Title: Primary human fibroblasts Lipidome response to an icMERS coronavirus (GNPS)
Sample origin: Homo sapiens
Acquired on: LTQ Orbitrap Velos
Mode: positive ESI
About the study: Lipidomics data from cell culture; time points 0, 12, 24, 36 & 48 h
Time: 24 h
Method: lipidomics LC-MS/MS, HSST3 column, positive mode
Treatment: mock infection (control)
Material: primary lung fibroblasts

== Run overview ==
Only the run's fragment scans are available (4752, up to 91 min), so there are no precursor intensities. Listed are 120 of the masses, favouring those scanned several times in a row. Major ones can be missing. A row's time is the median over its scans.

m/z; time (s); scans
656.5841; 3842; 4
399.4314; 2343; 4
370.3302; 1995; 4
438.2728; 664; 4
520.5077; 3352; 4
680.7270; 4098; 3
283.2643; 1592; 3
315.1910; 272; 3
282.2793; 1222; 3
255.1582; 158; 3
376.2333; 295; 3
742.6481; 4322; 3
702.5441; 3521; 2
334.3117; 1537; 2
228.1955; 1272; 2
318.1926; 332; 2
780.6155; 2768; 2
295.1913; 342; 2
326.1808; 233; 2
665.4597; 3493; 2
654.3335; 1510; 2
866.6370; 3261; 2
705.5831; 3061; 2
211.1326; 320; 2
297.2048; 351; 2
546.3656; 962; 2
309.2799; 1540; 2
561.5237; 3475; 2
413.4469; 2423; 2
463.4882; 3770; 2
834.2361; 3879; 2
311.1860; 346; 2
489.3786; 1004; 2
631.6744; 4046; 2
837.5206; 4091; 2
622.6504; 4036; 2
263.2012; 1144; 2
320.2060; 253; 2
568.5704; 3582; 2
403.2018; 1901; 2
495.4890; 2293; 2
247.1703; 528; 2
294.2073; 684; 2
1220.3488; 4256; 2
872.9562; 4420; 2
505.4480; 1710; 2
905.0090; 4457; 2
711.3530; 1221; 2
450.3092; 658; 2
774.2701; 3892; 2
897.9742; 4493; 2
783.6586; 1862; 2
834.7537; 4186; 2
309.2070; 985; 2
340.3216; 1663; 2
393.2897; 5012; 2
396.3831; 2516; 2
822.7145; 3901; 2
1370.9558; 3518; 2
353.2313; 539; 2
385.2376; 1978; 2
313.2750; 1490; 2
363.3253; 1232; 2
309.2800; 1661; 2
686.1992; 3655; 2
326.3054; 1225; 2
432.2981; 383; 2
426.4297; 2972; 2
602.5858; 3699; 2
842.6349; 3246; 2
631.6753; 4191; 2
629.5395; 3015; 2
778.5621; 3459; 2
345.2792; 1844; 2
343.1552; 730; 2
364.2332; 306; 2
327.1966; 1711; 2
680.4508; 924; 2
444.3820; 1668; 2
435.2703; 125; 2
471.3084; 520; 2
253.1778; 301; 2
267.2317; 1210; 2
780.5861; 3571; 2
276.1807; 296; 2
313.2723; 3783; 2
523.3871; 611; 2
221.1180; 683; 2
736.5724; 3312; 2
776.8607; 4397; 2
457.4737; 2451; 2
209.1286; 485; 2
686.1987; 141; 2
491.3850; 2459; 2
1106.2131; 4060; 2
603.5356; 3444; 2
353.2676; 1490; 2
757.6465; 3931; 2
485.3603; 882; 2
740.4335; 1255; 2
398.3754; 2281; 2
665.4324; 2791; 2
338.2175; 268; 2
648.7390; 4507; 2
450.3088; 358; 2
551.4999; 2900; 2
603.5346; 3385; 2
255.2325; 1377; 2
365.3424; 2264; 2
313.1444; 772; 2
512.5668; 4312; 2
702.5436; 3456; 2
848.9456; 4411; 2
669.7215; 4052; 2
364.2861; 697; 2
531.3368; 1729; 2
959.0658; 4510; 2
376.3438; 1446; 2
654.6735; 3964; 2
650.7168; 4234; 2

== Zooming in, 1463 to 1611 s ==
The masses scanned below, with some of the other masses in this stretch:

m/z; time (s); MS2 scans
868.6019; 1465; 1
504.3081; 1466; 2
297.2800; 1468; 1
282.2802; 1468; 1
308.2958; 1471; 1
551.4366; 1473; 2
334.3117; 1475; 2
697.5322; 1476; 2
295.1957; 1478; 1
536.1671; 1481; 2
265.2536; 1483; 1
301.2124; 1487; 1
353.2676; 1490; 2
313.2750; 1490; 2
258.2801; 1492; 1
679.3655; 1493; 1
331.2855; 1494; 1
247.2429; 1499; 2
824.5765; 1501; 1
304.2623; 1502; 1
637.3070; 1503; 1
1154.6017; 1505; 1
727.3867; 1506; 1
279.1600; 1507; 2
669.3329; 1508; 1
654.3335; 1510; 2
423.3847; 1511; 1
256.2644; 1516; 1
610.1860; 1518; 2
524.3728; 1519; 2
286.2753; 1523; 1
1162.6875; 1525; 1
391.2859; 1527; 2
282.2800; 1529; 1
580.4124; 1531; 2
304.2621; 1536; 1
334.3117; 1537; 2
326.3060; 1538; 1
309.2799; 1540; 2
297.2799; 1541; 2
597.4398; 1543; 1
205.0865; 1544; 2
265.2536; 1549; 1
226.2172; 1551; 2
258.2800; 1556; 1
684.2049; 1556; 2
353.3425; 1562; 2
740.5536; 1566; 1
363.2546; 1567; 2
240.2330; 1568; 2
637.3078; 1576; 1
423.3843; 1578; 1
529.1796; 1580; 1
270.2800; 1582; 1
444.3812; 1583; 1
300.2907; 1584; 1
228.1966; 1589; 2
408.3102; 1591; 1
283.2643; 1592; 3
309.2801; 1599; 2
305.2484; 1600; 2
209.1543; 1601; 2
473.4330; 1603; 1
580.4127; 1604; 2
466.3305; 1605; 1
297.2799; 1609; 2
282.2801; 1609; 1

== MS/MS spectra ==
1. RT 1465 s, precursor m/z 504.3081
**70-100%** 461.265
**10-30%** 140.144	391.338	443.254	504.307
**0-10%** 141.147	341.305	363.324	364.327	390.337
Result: Likely the lipid LPE 18:0 (C23H48NO7P, [M+Na]+). (p = 0.86).
Fragment ions: 140.144 = C9H18N+; 341.305 = C21H41O3+; 443.254 = C21H41NaO6P+; 461.265 = C21H43NaO7P+; 504.307 = precursor

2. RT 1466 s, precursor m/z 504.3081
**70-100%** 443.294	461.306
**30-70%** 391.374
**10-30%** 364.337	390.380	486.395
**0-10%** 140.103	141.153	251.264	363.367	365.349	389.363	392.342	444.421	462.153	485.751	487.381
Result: Ion formula C23H48NNaO7P+; adduct and structure open. A better scan would help confirm this.

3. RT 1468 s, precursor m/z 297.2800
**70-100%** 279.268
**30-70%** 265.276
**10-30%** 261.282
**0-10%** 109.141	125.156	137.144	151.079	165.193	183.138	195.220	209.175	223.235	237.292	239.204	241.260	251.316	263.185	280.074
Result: C19H37O2+; most likely C19H36O2 as [M+H]+. No structure assigned. (p = 0.84).
Fragment ions: 279.268 = C19H35O+

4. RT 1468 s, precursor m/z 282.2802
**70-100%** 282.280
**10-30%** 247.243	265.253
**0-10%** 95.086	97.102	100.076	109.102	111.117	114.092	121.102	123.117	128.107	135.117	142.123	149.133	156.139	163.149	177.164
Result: A weak lead: FA 18:1 amide, C18H35NO, [M+H]+. (p = 0.61).
Fragment ions: 95.086 = C7H11+; 97.102 = C7H13+; 100.076 = C5H10NO+; 109.102 = C8H13+; 111.117 = C8H15+; 114.092 = C6H12NO+; 121.102 = C9H13+; 123.117 = C9H15+; 128.107 = C7H14NO+; 135.117 = C10H15+; 142.123 = C8H16NO+; 149.133 = C11H17+; 156.139 = C9H18NO+; 247.243 = C18H31+; 265.253 = C18H33O+; 282.280 = precursor

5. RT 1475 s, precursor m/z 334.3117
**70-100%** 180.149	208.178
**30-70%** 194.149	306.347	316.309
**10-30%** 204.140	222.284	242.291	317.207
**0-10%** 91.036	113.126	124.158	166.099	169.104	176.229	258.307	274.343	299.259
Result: Ion formula C22H40NO+; adduct and structure open. A better scan would help confirm this. Much of the strong signal is not assigned to this ion.

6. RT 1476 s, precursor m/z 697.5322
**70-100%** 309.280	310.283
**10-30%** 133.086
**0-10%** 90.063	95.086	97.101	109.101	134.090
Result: Best ion formula, uncertain: C36H74NO11+. What was isolated is the M+1 isotope of that ion.

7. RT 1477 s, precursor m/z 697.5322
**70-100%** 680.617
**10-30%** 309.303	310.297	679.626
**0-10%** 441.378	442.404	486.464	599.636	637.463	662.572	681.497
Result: Likely inorganic or metal-containing ion. (p = 0.80)

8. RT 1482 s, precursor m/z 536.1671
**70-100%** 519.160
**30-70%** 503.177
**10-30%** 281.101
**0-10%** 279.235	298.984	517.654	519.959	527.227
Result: Likely siloxane background ion. A better scan would help confirm this. (p = 0.93)

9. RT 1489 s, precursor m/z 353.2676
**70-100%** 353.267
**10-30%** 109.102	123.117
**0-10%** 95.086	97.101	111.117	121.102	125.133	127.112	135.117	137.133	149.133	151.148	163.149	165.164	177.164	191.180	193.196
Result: Best ion formula, uncertain: C19H38NaO4+. This ion alone may not settle the call. (p = 0.78).
Fragment ions: 95.086 = C7H11+; 97.101 = C7H13+; 109.102 = C8H13+; 111.117 = C8H15+; 121.102 = C9H13+; 123.117 = C9H15+; 125.133 = C9H17+; 127.112 = C8H15O+; 135.117 = C10H15+; 137.133 = C10H17+; 149.133 = C11H17+; 151.148 = C11H19+; 163.149 = C12H19+; 165.164 = C12H21+; 177.164 = C13H21+; 191.180 = C14H23+; 193.196 = C14H25+; 353.267 = precursor

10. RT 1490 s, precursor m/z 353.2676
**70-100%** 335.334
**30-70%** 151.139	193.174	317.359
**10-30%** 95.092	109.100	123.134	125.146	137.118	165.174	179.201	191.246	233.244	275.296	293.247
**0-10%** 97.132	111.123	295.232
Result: Best ion formula, uncertain: C19H38NaO4+. This ion alone may not settle the call. Much of the strong signal is not assigned to this ion.

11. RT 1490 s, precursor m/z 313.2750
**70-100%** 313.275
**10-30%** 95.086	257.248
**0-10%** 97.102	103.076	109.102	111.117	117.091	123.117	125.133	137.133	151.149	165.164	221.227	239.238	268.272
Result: Likely the lipid MG 16:0 (C19H38O4, [M+H-H2O]+). (p = 0.74).
Fragment ions: 95.086 = C7H11+; 97.102 = C7H13+; 103.076 = C5H11O2+; 109.102 = C8H13+; 111.117 = C8H15+; 117.091 = C6H13O2+; 123.117 = C9H15+; 125.133 = C9H17+; 137.133 = C10H17+; 151.149 = C11H19+; 165.164 = C12H21+; 221.227 = C16H29+; 239.238 = C16H31O+; 257.248 = C16H33O2+; 313.275 = precursor

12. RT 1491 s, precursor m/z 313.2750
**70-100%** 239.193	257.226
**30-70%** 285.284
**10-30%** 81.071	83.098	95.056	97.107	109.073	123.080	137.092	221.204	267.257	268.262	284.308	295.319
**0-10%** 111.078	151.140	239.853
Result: Best ion formula, uncertain: C19H37O3+.

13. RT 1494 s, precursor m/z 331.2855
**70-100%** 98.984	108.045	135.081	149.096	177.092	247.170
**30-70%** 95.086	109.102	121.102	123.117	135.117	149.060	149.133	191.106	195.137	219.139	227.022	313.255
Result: Best ion formula, uncertain: C19H39O4+.

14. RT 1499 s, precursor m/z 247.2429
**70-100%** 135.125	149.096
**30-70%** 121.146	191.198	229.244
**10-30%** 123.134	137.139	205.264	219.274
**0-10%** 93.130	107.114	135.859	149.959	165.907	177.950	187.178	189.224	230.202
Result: Ion formula C18H31+; adduct and structure open. A better scan would help confirm this. Much of the strong signal is not assigned to this ion.

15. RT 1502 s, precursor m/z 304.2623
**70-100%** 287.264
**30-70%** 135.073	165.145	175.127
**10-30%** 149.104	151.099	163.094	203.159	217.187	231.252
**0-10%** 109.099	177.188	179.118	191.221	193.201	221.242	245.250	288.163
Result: Best ion formula, uncertain: C20H34NO+. A better scan would help confirm this. Much of the strong signal is not assigned to this ion.

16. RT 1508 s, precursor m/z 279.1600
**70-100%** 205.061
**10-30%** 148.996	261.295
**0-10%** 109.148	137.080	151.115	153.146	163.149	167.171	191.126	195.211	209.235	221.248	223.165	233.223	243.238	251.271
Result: Ion formula C16H23O4+; adduct and structure open. A better scan would help confirm this. Much of the strong signal is not assigned to this ion.

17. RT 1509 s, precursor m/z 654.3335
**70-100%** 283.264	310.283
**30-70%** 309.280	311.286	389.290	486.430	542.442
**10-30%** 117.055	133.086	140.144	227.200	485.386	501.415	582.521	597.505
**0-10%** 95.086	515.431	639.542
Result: Small ions: 140.144 C9H18N+, 117.055 C5H9O3+, 95.086 C7H11+.

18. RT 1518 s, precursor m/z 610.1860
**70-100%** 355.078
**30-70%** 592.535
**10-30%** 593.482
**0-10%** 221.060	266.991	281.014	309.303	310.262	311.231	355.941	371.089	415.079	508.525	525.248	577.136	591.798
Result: Likely siloxane background ion. A better scan would help confirm this. (p = 0.93)

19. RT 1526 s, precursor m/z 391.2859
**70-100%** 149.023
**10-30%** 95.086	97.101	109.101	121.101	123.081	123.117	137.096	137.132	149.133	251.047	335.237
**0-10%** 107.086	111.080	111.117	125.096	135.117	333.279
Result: Tentatively Dioctyl Phthalate, CCCCCCCCOC(=O)c1ccccc1C(=O)OCCCCCCCC or a related isomer (C24H38O4, [M+H]+). (p = 0.58).
Fragment ions: 95.086 = C7H11+; 97.101 = C7H13+; 107.086 = C8H11+; 109.101 = C8H13+; 111.080 = C7H11O+; 111.117 = C8H15+; 121.101 = C9H13+; 123.081 = C8H11O+; 123.117 = C9H15+; 125.096 = C8H13O+; 135.117 = C10H15+; 137.096 = C9H13O+; 137.132 = C10H17+; 149.023 = C8H5O3+; 149.133 = C11H17+; 333.279 = C22H37O2+

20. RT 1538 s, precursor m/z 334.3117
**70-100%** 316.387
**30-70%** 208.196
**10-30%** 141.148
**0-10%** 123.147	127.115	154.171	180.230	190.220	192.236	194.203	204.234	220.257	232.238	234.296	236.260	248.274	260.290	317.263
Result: Ion formula C22H40NO+; adduct and structure open. A better scan would help confirm this. Much of the strong signal is not assigned to this ion.

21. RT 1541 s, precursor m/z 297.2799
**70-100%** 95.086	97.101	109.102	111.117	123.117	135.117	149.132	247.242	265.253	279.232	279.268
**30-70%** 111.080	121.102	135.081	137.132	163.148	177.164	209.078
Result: Best ion formula, uncertain: C19H37O2+. (p = 0.78).
Fragment ions: 95.086 = C7H11+; 97.101 = C7H13+; 109.102 = C8H13+; 111.080 = C7H11O+; 111.117 = C8H15+; 121.102 = C9H13+; 123.117 = C9H15+; 135.117 = C10H15+; 137.132 = C10H17+; 149.132 = C11H17+; 163.148 = C12H19+; 247.242 = C18H31+; 265.253 = C18H33O+; 279.268 = C19H35O+

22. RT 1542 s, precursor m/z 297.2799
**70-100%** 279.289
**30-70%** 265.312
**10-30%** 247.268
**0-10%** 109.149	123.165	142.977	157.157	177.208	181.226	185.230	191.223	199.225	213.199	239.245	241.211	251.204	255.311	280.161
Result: Best ion formula, uncertain: C19H37O2+. A better scan would help confirm this. Much of the strong signal is not assigned to this ion.

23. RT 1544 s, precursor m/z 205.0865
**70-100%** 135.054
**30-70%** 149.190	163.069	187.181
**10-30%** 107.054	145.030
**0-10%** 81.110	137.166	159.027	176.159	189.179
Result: Ion formula C12H13O3+; adduct and structure open. A better scan would help confirm this. Much of the strong signal is not assigned to this ion.

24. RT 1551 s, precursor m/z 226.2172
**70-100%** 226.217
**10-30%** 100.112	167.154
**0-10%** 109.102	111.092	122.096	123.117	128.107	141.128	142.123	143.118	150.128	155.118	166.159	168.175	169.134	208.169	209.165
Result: Best ion formula, uncertain: C14H28NO+. A better scan would help confirm this. (p = 0.72).
Fragment ions: 100.112 = C6H14N+; 122.096 = C8H12N+; 123.117 = C9H15+; 128.107 = C7H14NO+; 141.128 = C9H17O+; 142.123 = C8H16NO+; 166.159 = C11H20N+; 168.175 = C11H22N+; 226.217 = precursor

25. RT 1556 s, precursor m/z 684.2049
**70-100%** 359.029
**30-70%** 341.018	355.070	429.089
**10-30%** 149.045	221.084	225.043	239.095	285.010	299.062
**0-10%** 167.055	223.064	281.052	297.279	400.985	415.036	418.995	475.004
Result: Likely siloxane background ion. (p = 0.95)

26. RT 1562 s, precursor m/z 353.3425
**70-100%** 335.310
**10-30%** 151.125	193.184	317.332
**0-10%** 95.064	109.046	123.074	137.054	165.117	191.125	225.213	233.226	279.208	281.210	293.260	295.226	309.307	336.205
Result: Ion formula C23H45O2+; adduct and structure open. A better scan would help confirm this. Much of the strong signal is not assigned to this ion.

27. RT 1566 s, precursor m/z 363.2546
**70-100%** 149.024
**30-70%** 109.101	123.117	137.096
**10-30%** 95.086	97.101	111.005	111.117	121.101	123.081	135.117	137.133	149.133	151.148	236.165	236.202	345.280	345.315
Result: C22H35O4+; most likely C22H34O4 as [M+H]+. No structure assigned. (p = 0.89).
Fragment ions: 95.086 = C7H11+; 97.101 = C7H13+; 109.101 = C8H13+; 111.117 = C8H15+; 121.101 = C9H13+; 123.081 = C8H11O+; 123.117 = C9H15+; 135.117 = C10H15+; 137.096 = C9H13O+; 137.133 = C10H17+; 149.024 = C8H5O3+; 149.133 = C11H17+; 151.148 = C11H19+

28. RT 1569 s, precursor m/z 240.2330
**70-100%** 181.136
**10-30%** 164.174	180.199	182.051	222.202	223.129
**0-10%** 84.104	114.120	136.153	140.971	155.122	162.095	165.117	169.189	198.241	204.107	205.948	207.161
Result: Best ion formula, uncertain: C15H30NO+. A better scan would help confirm this. Much of the strong signal is not assigned to this ion.

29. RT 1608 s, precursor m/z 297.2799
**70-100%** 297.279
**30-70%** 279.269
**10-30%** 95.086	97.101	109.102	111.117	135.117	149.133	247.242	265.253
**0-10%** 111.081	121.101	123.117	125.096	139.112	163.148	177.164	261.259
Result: Ion formula C19H37O2+; adduct and structure open. (p = 1.00). Class: Fatty Acyls.
Fragment ions: 95.086 = C7H11+; 97.101 = C7H13+; 109.102 = C8H13+; 111.081 = C7H11O+; 111.117 = C8H15+; 121.101 = C9H13+; 123.117 = C9H15+; 125.096 = C8H13O+; 135.117 = C10H15+; 139.112 = C9H15O+; 149.133 = C11H17+; 163.148 = C12H19+; 247.242 = C18H31+; 261.259 = C19H33+; 265.253 = C18H33O+; 279.269 = C19H35O+; 297.279 = precursor

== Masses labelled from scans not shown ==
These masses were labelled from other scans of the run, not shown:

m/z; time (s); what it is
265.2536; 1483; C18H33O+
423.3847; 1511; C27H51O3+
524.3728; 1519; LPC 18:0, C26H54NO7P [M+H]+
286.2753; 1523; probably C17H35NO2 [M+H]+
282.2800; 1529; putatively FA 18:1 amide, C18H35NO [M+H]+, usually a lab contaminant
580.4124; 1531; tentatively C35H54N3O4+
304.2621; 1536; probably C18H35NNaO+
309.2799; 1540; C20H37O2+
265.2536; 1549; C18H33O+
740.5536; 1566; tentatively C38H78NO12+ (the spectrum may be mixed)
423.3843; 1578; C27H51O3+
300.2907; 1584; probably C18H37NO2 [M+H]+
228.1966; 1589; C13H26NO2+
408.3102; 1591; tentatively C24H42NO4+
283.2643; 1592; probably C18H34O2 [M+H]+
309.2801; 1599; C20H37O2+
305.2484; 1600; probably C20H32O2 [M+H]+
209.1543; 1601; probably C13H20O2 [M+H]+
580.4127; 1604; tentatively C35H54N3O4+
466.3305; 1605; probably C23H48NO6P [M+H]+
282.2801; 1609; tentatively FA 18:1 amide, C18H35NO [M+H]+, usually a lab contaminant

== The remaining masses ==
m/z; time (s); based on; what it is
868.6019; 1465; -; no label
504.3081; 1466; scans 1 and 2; likely LPE 18:0, C23H48NO7P [M+Na]+
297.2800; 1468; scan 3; probably C19H36O2 [M+H]+
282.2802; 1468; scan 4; tentatively FA 18:1 amide, C18H35NO [M+H]+, usually a lab contaminant
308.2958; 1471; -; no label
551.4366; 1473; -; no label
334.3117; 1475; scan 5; probably C22H40NO+ (the spectrum may be mixed)
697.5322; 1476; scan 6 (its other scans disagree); perhaps an isotope peak of C36H74NO11+
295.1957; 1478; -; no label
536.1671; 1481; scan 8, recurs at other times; probably a siloxane background ion (perhaps background, or a peak's tail)
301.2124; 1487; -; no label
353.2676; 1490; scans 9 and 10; tentatively C19H38NaO4+
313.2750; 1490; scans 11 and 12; likely MG 16:0, C19H38O4 [M+H-H2O]+
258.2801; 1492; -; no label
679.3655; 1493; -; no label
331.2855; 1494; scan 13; tentatively C19H39O4+
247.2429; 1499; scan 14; probably C18H31+ (the spectrum may be mixed)
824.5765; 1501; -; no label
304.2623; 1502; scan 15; tentatively C20H34NO+ (the spectrum may be mixed)
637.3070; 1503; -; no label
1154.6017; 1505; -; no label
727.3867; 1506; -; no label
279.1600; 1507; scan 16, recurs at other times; probably C16H23O4+ (the spectrum may be mixed) (perhaps background, or a peak's tail)
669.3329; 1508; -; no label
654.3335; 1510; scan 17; no label
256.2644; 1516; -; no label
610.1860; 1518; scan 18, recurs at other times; probably a siloxane background ion (perhaps background, or a peak's tail)
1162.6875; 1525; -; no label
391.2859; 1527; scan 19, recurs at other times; tentatively Dioctyl Phthalate or an isomer, C24H38O4 [M+H]+, usually a lab contaminant (perhaps background, or a peak's tail)
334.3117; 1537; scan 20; probably C22H40NO+ (the spectrum may be mixed)
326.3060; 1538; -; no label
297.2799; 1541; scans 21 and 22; tentatively C19H37O2+
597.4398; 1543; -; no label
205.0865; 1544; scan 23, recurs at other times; probably C12H13O3+ (the spectrum may be mixed) (perhaps background, or a peak's tail)
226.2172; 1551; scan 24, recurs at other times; tentatively C14H28NO+ (perhaps background, or a peak's tail)
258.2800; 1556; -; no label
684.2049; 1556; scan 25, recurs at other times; probably a siloxane background ion (perhaps background, or a peak's tail)
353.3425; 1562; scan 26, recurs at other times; probably C23H45O2+ (the spectrum may be mixed) (perhaps background, or a peak's tail)
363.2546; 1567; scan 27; probably C22H34O4 [M+H]+
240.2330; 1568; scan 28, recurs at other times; tentatively C15H30NO+ (the spectrum may be mixed) (perhaps background, or a peak's tail)
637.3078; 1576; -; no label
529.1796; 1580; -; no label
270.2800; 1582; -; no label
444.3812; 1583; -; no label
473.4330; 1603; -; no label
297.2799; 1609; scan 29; C19H37O2+